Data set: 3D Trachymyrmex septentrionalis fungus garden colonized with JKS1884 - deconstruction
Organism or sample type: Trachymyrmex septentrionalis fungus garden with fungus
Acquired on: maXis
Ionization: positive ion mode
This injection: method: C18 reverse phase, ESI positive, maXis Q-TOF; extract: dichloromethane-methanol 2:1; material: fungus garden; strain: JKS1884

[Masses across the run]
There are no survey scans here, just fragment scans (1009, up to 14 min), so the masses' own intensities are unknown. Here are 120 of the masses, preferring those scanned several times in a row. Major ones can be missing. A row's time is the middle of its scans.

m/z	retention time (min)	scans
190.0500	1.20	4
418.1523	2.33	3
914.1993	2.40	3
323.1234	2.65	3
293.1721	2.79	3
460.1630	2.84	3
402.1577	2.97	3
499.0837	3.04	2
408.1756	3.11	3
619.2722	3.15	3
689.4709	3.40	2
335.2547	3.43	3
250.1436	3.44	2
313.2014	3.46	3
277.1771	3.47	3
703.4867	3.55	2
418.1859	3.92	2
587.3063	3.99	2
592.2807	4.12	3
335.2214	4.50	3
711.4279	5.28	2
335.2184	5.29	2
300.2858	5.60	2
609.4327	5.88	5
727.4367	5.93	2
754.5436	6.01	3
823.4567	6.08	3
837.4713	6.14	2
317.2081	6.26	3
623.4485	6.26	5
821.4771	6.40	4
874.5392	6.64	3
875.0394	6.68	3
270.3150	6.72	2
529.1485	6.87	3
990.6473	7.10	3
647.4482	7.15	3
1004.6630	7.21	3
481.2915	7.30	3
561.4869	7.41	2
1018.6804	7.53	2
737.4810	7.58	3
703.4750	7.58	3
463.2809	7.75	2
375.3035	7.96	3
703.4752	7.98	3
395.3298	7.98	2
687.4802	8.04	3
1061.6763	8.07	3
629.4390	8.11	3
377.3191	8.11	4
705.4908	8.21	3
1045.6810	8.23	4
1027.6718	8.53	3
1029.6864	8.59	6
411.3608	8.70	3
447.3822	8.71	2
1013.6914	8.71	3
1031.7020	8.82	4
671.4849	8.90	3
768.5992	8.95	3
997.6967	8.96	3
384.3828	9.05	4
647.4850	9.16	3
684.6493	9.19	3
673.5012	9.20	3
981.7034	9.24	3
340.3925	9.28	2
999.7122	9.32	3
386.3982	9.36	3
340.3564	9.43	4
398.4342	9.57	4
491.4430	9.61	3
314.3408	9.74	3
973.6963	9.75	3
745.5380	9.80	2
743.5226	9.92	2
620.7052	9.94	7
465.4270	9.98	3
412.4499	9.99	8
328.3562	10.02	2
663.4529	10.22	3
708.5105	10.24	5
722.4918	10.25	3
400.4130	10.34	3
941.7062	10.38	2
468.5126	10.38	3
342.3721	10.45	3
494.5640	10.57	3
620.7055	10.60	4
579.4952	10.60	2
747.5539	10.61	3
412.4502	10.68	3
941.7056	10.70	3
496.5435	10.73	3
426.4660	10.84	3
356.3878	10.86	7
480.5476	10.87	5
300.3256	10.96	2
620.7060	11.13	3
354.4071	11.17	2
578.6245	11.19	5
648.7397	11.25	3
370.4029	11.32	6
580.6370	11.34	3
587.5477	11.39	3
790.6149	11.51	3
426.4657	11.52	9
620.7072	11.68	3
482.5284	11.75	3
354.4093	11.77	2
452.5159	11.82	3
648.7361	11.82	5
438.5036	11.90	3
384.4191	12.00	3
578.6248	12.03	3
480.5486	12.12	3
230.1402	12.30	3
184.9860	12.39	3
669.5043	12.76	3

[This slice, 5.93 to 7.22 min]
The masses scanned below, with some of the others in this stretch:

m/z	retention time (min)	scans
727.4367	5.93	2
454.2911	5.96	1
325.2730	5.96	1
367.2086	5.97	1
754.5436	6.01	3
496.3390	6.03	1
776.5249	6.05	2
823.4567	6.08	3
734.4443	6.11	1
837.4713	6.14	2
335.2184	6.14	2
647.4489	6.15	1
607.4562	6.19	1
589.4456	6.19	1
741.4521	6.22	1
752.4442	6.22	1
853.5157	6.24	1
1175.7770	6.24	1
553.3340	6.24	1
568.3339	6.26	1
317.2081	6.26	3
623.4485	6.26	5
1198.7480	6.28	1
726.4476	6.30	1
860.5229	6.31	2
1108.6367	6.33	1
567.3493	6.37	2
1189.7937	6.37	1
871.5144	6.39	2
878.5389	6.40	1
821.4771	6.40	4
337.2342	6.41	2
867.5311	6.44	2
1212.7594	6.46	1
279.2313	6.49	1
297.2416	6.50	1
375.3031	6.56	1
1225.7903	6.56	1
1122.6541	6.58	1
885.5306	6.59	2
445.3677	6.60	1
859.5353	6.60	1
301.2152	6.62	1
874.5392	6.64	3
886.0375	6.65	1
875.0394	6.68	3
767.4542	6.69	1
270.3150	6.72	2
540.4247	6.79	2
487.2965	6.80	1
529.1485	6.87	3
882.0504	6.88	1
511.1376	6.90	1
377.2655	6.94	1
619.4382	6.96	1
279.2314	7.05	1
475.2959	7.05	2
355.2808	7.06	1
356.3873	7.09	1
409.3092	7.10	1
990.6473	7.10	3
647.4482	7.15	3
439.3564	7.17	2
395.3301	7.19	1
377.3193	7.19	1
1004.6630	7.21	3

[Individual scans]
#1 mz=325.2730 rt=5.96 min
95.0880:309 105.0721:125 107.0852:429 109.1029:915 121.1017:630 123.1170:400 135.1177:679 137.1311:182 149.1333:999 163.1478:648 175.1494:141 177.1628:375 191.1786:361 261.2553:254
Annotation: Ion C20H37O3+, likely [M+H]+ of C20H36O3; structure open.
Assigned peaks: m/z 107.0852 C8H11+; m/z 121.1017 C9H13+; m/z 123.1170 C9H15+; m/z 135.1177 C10H15+; m/z 149.1333 C11H17+; m/z 163.1478 C12H19+; m/z 175.1494 C13H19+

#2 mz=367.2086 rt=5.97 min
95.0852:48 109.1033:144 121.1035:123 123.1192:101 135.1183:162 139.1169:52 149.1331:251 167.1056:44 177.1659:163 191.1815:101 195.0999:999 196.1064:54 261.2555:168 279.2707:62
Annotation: The ion is C18H32NaO6+.
Assigned peaks: m/z 95.0852 C7H11+; m/z 149.1331 C11H17+; m/z 195.0999 C9H16NaO3+

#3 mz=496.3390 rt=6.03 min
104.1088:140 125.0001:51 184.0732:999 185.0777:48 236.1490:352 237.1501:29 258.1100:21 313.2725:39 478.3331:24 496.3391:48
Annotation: The ion is C24H51NO7P+. Likely class: Glycerophospholipids.
Assigned peaks: m/z 125.0001 C2H6O4P+; m/z 184.0732 C5H15NO4P+; m/z 496.3391 precursor

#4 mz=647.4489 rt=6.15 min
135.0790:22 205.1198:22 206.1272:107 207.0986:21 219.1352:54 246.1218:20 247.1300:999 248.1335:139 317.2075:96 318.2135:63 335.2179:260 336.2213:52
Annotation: The ion is C36H64NaO8+.
Assigned peaks: m/z 219.1352 C12H20NaO2+; m/z 247.1300 C13H20NaO3+; m/z 317.2075 C18H30NaO3+

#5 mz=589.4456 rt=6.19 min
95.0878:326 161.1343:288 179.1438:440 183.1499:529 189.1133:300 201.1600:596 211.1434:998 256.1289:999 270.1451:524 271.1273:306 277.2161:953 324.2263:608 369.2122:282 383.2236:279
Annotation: The ion is C36H61O6+. A better scan would help confirm this. Some main peaks are unassigned, so the spectrum may be mixed.

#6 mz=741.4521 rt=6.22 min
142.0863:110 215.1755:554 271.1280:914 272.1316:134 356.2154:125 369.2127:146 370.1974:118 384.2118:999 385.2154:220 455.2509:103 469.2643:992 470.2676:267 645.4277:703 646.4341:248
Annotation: Ranked ion formulas (unconfirmed): C38H65N2O12+ 0.11.

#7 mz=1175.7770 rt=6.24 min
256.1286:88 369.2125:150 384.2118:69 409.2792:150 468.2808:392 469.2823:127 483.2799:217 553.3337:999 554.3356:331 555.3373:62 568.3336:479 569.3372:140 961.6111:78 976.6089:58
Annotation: Tentative composition C58H103N12O13+. Some main peaks are unassigned, so the spectrum may be mixed.

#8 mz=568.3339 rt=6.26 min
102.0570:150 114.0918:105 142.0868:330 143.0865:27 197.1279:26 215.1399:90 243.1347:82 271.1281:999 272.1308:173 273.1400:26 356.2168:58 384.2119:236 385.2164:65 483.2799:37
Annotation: Fragments with one fitting formula: 142.0868 C7H12NO2+, 114.0918 C6H12NO+.

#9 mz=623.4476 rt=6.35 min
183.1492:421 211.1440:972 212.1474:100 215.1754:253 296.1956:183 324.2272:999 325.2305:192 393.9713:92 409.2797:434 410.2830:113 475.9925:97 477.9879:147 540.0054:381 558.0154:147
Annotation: Tentatively CCC(C)C(NC(=O)C1CCCN1)C(=O)NC(CC(C)C)C(=O)NC(C)(C)C(=O)N1CCCC1C(=O)NC(CO)CC(C)C or a related isomer (C32H58N6O6, [M+H]+).
Assigned peaks: m/z 183.1492 C10H19N2O+; m/z 211.1440 C11H19N2O2+; m/z 215.1754 C11H23N2O2+
Chance of each structure for C32H58N6O6 [M+H]+: CCC(C)C(NC(=O)C1CCCN1)C(=O)NC(CC(C)C)C(=O)NC(C)(C)C(=O)N1CCCC1C(=O)NC(CO)CC(C)C, p=20%; not listed, p=80%

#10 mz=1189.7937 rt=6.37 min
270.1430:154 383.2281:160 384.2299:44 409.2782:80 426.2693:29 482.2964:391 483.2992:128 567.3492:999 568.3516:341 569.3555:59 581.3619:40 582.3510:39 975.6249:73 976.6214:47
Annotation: Tentative composition C59H105N12O13+. Some main peaks are unassigned, so the spectrum may be mixed.

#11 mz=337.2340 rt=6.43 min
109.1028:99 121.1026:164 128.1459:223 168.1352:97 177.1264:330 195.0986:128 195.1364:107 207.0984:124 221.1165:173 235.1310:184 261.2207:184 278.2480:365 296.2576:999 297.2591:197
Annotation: Tentative composition C18H34NaO4+. A better scan would help confirm this. Some main peaks are unassigned, so the spectrum may be mixed.

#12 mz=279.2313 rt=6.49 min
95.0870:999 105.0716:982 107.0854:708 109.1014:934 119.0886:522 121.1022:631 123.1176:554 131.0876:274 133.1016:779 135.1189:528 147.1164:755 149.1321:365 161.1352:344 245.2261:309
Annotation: The ion is C18H31O2+.

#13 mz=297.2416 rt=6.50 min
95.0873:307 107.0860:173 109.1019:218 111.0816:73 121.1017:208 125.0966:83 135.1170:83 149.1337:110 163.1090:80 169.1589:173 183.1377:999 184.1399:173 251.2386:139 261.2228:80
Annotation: Ion C18H33O3+, likely [M+H]+ of C18H32O3; structure open.
Assigned peaks: m/z 107.0860 C8H11+; m/z 109.1019 C8H13+; m/z 111.0816 C7H11O+; m/z 121.1017 C9H13+; m/z 125.0966 C8H13O+; m/z 135.1170 C10H15+; m/z 149.1337 C11H17+; m/z 169.1589 C11H21O+; m/z 183.1377 C11H19O2+; m/z 251.2386 C17H31O+ loss of CH2O2; m/z 261.2228 C18H29O+ loss of 2 H2O

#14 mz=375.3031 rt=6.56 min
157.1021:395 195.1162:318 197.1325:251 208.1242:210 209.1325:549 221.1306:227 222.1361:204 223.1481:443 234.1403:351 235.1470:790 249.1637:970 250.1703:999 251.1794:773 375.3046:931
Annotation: Fragments with one fitting formula: 157.1021 C12H13+.

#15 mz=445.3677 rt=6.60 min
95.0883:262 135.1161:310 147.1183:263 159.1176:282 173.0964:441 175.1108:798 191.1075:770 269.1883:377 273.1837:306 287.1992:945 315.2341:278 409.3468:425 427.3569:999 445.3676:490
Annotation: Tentative composition C29H49O3+. A better scan would help confirm this.

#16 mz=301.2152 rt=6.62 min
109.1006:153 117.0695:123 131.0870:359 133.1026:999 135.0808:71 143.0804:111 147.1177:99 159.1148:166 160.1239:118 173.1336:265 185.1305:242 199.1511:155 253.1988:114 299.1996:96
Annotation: The ion is C20H29O2+.

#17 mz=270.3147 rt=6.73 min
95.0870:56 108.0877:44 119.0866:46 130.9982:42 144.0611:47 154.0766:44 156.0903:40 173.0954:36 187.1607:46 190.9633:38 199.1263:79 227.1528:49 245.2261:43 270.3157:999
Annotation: Tentative composition C18H40N+.

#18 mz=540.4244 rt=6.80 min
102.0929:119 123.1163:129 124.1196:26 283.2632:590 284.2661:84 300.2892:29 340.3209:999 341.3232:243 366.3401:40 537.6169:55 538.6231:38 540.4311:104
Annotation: Ion C31H58NO6+, likely [M+H]+ of C31H57NO6; structure open. Likely class: Fatty Acyls.
Assigned peaks: m/z 123.1163 C9H15+; m/z 283.2632 C18H35O2+; m/z 340.3209 C21H42NO2+; m/z 540.4311 precursor
Chance of each structure for C31H57NO6 [M+H]+: CCCCCCCCCCCCCCCC(=O)OCCN1C(C)(C)CC(OC(=O)CCC(=O)O)CC1(C)C (in silico), p=23%; not listed, p=77%

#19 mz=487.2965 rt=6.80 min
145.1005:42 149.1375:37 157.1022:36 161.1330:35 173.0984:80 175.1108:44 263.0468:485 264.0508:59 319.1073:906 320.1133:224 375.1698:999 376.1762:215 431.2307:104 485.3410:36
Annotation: The ion is C29H44O4P+. A better scan would help confirm this.

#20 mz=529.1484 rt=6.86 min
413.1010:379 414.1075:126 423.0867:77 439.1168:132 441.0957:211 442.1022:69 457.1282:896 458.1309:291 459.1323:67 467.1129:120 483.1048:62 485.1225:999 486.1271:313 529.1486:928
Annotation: Ion C30H25O9+, likely [M+H]+ of C30H24O9; structure open. A better scan would help confirm this.
Assigned peaks: m/z 413.1010 C25H17O6+; m/z 423.0867 C26H15O6+; m/z 439.1168 C27H19O6+ loss of C3H6O3; m/z 441.0957 C26H17O7+ loss of C4H8O2; m/z 457.1282 C27H21O7+ loss of C3H4O2; m/z 467.1129 C28H19O7+ loss of C2H6O2; m/z 485.1225 C28H21O8+ loss of C2H4O; m/z 529.1486 precursor
Chance of each structure: Chrysoaphin-sl-1, CC1OC(C)C2OC3=CC(=O)c4c(O)c5c6c7c8c9c(c(O)c1c2c9c3c47)C(=O)CC8(O)OC6C(C)OC5C as [M+H]+, p=21%; xanthoaphin, CC1OC(C)C2OC3(O)CC(=O)c4c(O)c5c6c7c8c9c(c(O)c1c2c9c3c47)C(=O)CC8(O)OC6C(C)OC5C as [M+H-H2O]+, p=10%; not listed, p=69%

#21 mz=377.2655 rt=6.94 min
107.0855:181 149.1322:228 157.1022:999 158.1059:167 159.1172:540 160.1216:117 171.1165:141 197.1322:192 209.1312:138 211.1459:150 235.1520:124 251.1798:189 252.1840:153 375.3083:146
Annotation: Probably MG 18:2, C21H38O4, as [M+Na]+. This ion alone may not settle the call.
Assigned peaks: m/z 107.0855 C8H11+; m/z 149.1322 C11H17+; m/z 157.1022 C12H13+; m/z 159.1172 C12H15+; m/z 171.1165 C13H15+; m/z 197.1322 C15H17+

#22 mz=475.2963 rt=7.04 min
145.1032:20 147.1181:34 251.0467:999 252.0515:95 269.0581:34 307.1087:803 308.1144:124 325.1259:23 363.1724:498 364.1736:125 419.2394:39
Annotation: Ion C28H44O4P+, likely [M+H]+ of C28H43O4P; structure open. Likely class: Organic phosphoric acids and derivatives.
Assigned peaks: m/z 251.0467 C12H12O4P+; m/z 307.1087 C16H20O4P+; m/z 363.1724 C20H28O4P+

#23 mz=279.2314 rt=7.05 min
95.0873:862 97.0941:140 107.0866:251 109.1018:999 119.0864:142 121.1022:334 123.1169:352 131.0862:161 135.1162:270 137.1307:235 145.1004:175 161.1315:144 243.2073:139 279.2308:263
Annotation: The ion is C18H31O2+. A better scan would help confirm this.
Assigned peaks: m/z 107.0866 C8H11+; m/z 109.1018 C8H13+; m/z 119.0864 C9H11+; m/z 121.1022 C9H13+; m/z 123.1169 C9H15+; m/z 131.0862 C10H11+; m/z 135.1162 C10H15+; m/z 145.1004 C11H13+; m/z 279.2308 precursor

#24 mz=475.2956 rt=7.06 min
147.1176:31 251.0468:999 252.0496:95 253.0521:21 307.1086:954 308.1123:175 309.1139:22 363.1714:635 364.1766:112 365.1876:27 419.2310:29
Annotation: Ion C28H44O4P+, likely [M+H]+ of C28H43O4P; structure open. Likely class: Organic phosphoric acids and derivatives.
Assigned peaks: m/z 251.0468 C12H12O4P+; m/z 307.1086 C16H20O4P+; m/z 363.1714 C20H28O4P+

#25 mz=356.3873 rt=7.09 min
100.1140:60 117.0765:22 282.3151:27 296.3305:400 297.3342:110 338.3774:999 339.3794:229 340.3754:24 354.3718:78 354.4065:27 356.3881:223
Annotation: Ion C23H50NO+, likely [M+H]+ of C23H49NO; structure open.
Assigned peaks: m/z 296.3305 C20H42N+ loss of C3H8O; m/z 338.3774 C23H48N+ loss of H2O; m/z 356.3881 precursor

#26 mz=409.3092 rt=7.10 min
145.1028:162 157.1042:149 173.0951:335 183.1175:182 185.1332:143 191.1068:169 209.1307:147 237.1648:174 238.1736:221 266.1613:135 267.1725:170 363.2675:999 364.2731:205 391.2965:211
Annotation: Tentative composition C28H41O2+. A better scan would help confirm this.

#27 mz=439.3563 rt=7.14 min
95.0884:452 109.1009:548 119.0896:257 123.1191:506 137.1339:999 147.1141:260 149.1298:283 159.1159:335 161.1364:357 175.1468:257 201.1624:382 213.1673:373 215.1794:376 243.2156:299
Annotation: Fragments with one fitting formula: 109.1009 C8H13+.

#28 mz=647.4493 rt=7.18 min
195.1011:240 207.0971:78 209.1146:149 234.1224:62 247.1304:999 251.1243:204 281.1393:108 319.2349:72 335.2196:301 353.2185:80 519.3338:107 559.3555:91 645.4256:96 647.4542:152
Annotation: Tentative composition C36H64NaO8+. The call may need more than this one scan.
Assigned peaks: m/z 195.1011 C11H15O3+; m/z 209.1146 C10H18NaO3+; m/z 247.1304 C13H20NaO3+; m/z 281.1393 C15H21O5+; m/z 335.2196 C18H32NaO4+; m/z 353.2185 C16H33O8+; m/z 647.4542 precursor

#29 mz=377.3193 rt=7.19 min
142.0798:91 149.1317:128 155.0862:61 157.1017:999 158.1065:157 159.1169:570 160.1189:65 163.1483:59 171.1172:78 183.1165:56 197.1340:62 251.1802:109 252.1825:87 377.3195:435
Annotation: Tentative composition C28H41+.
Assigned peaks: m/z 155.0862 C12H11+; m/z 157.1017 C12H13+; m/z 159.1169 C12H15+; m/z 163.1483 C12H19+; m/z 171.1172 C13H15+; m/z 183.1165 C14H15+; m/z 197.1340 C15H17+; m/z 251.1802 C19H23+; m/z 377.3195 precursor

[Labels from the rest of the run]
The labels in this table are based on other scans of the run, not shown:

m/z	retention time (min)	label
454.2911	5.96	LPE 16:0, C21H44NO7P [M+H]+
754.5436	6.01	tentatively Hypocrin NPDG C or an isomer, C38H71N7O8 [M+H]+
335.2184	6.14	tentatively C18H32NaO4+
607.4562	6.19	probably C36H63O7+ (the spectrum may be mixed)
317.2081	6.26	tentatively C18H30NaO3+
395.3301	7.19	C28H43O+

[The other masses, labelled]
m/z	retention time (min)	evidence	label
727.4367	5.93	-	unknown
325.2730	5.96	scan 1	probably C20H36O3 [M+H]+
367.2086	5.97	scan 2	C18H32NaO6+
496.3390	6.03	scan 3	C24H51NO7P+
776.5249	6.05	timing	probably [M+Na]+ of the molecule that gives 754.5436 (tentatively Hypocrin NPDG C or an isomer)
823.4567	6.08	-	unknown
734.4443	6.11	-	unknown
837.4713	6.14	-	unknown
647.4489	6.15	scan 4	C36H64NaO8+
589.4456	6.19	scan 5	probably C36H61O6+ (the spectrum may be mixed)
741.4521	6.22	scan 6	unknown
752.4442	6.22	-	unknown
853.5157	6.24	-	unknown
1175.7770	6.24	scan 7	tentatively C58H103N12O13+ (the spectrum may be mixed)
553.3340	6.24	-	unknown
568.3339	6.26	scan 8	unknown
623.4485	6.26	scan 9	tentatively CCC(C)C(NC(=O)C1CCCN1)C(=O)NC(CC(C)C)C(=O)NC(C)(C)C(=O)N1CCCC1C(=O)NC(CO)CC(C)C or an isomer, C32H58N6O6 [M+H]+
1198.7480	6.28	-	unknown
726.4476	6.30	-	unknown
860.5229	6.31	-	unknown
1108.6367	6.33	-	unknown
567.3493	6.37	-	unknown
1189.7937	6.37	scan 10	tentatively C59H105N12O13+ (the spectrum may be mixed)
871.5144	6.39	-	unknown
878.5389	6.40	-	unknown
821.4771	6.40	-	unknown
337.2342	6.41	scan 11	tentatively C18H34NaO4+ (the spectrum may be mixed)
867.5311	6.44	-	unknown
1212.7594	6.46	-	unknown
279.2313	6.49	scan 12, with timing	probably [M+H-H2O]+ of the molecule that gives 297.2416 (C18H32O3)
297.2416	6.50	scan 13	probably C18H32O3 [M+H]+
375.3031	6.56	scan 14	unknown
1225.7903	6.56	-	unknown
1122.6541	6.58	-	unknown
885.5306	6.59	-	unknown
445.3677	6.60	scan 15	tentatively C29H49O3+
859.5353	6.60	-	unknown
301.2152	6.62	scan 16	probably C20H29O2+
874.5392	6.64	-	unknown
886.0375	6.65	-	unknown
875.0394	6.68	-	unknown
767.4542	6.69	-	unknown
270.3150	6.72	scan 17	tentatively C18H40N+
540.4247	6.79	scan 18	probably C31H57NO6 [M+H]+
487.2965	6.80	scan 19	probably C29H44O4P+
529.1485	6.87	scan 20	probably C30H24O9 [M+H]+
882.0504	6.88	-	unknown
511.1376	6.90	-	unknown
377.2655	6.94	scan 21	likely MG 18:2, C21H38O4 [M+Na]+
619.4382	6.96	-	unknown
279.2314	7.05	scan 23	probably C18H31O2+
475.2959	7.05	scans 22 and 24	probably C28H43O4P [M+H]+
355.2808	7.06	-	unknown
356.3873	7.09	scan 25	probably C23H49NO [M+H]+
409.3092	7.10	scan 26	tentatively C28H41O2+
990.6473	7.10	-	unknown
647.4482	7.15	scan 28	tentatively C36H64NaO8+
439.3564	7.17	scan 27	unknown
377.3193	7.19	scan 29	tentatively C28H41+
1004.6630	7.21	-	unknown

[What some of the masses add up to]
- At 6.01 min, 2 masses probably come from one molecule, tentatively Hypocrin NPDG C or an isomer (C38H71N7O8): 754.5436 [M+H]+ and 776.5249 [M+Na]+.
- At 6.50 min, 2 masses probably come from one molecule, C18H32O3: 297.2416 [M+H]+ and 279.2313 [M+H-H2O]+.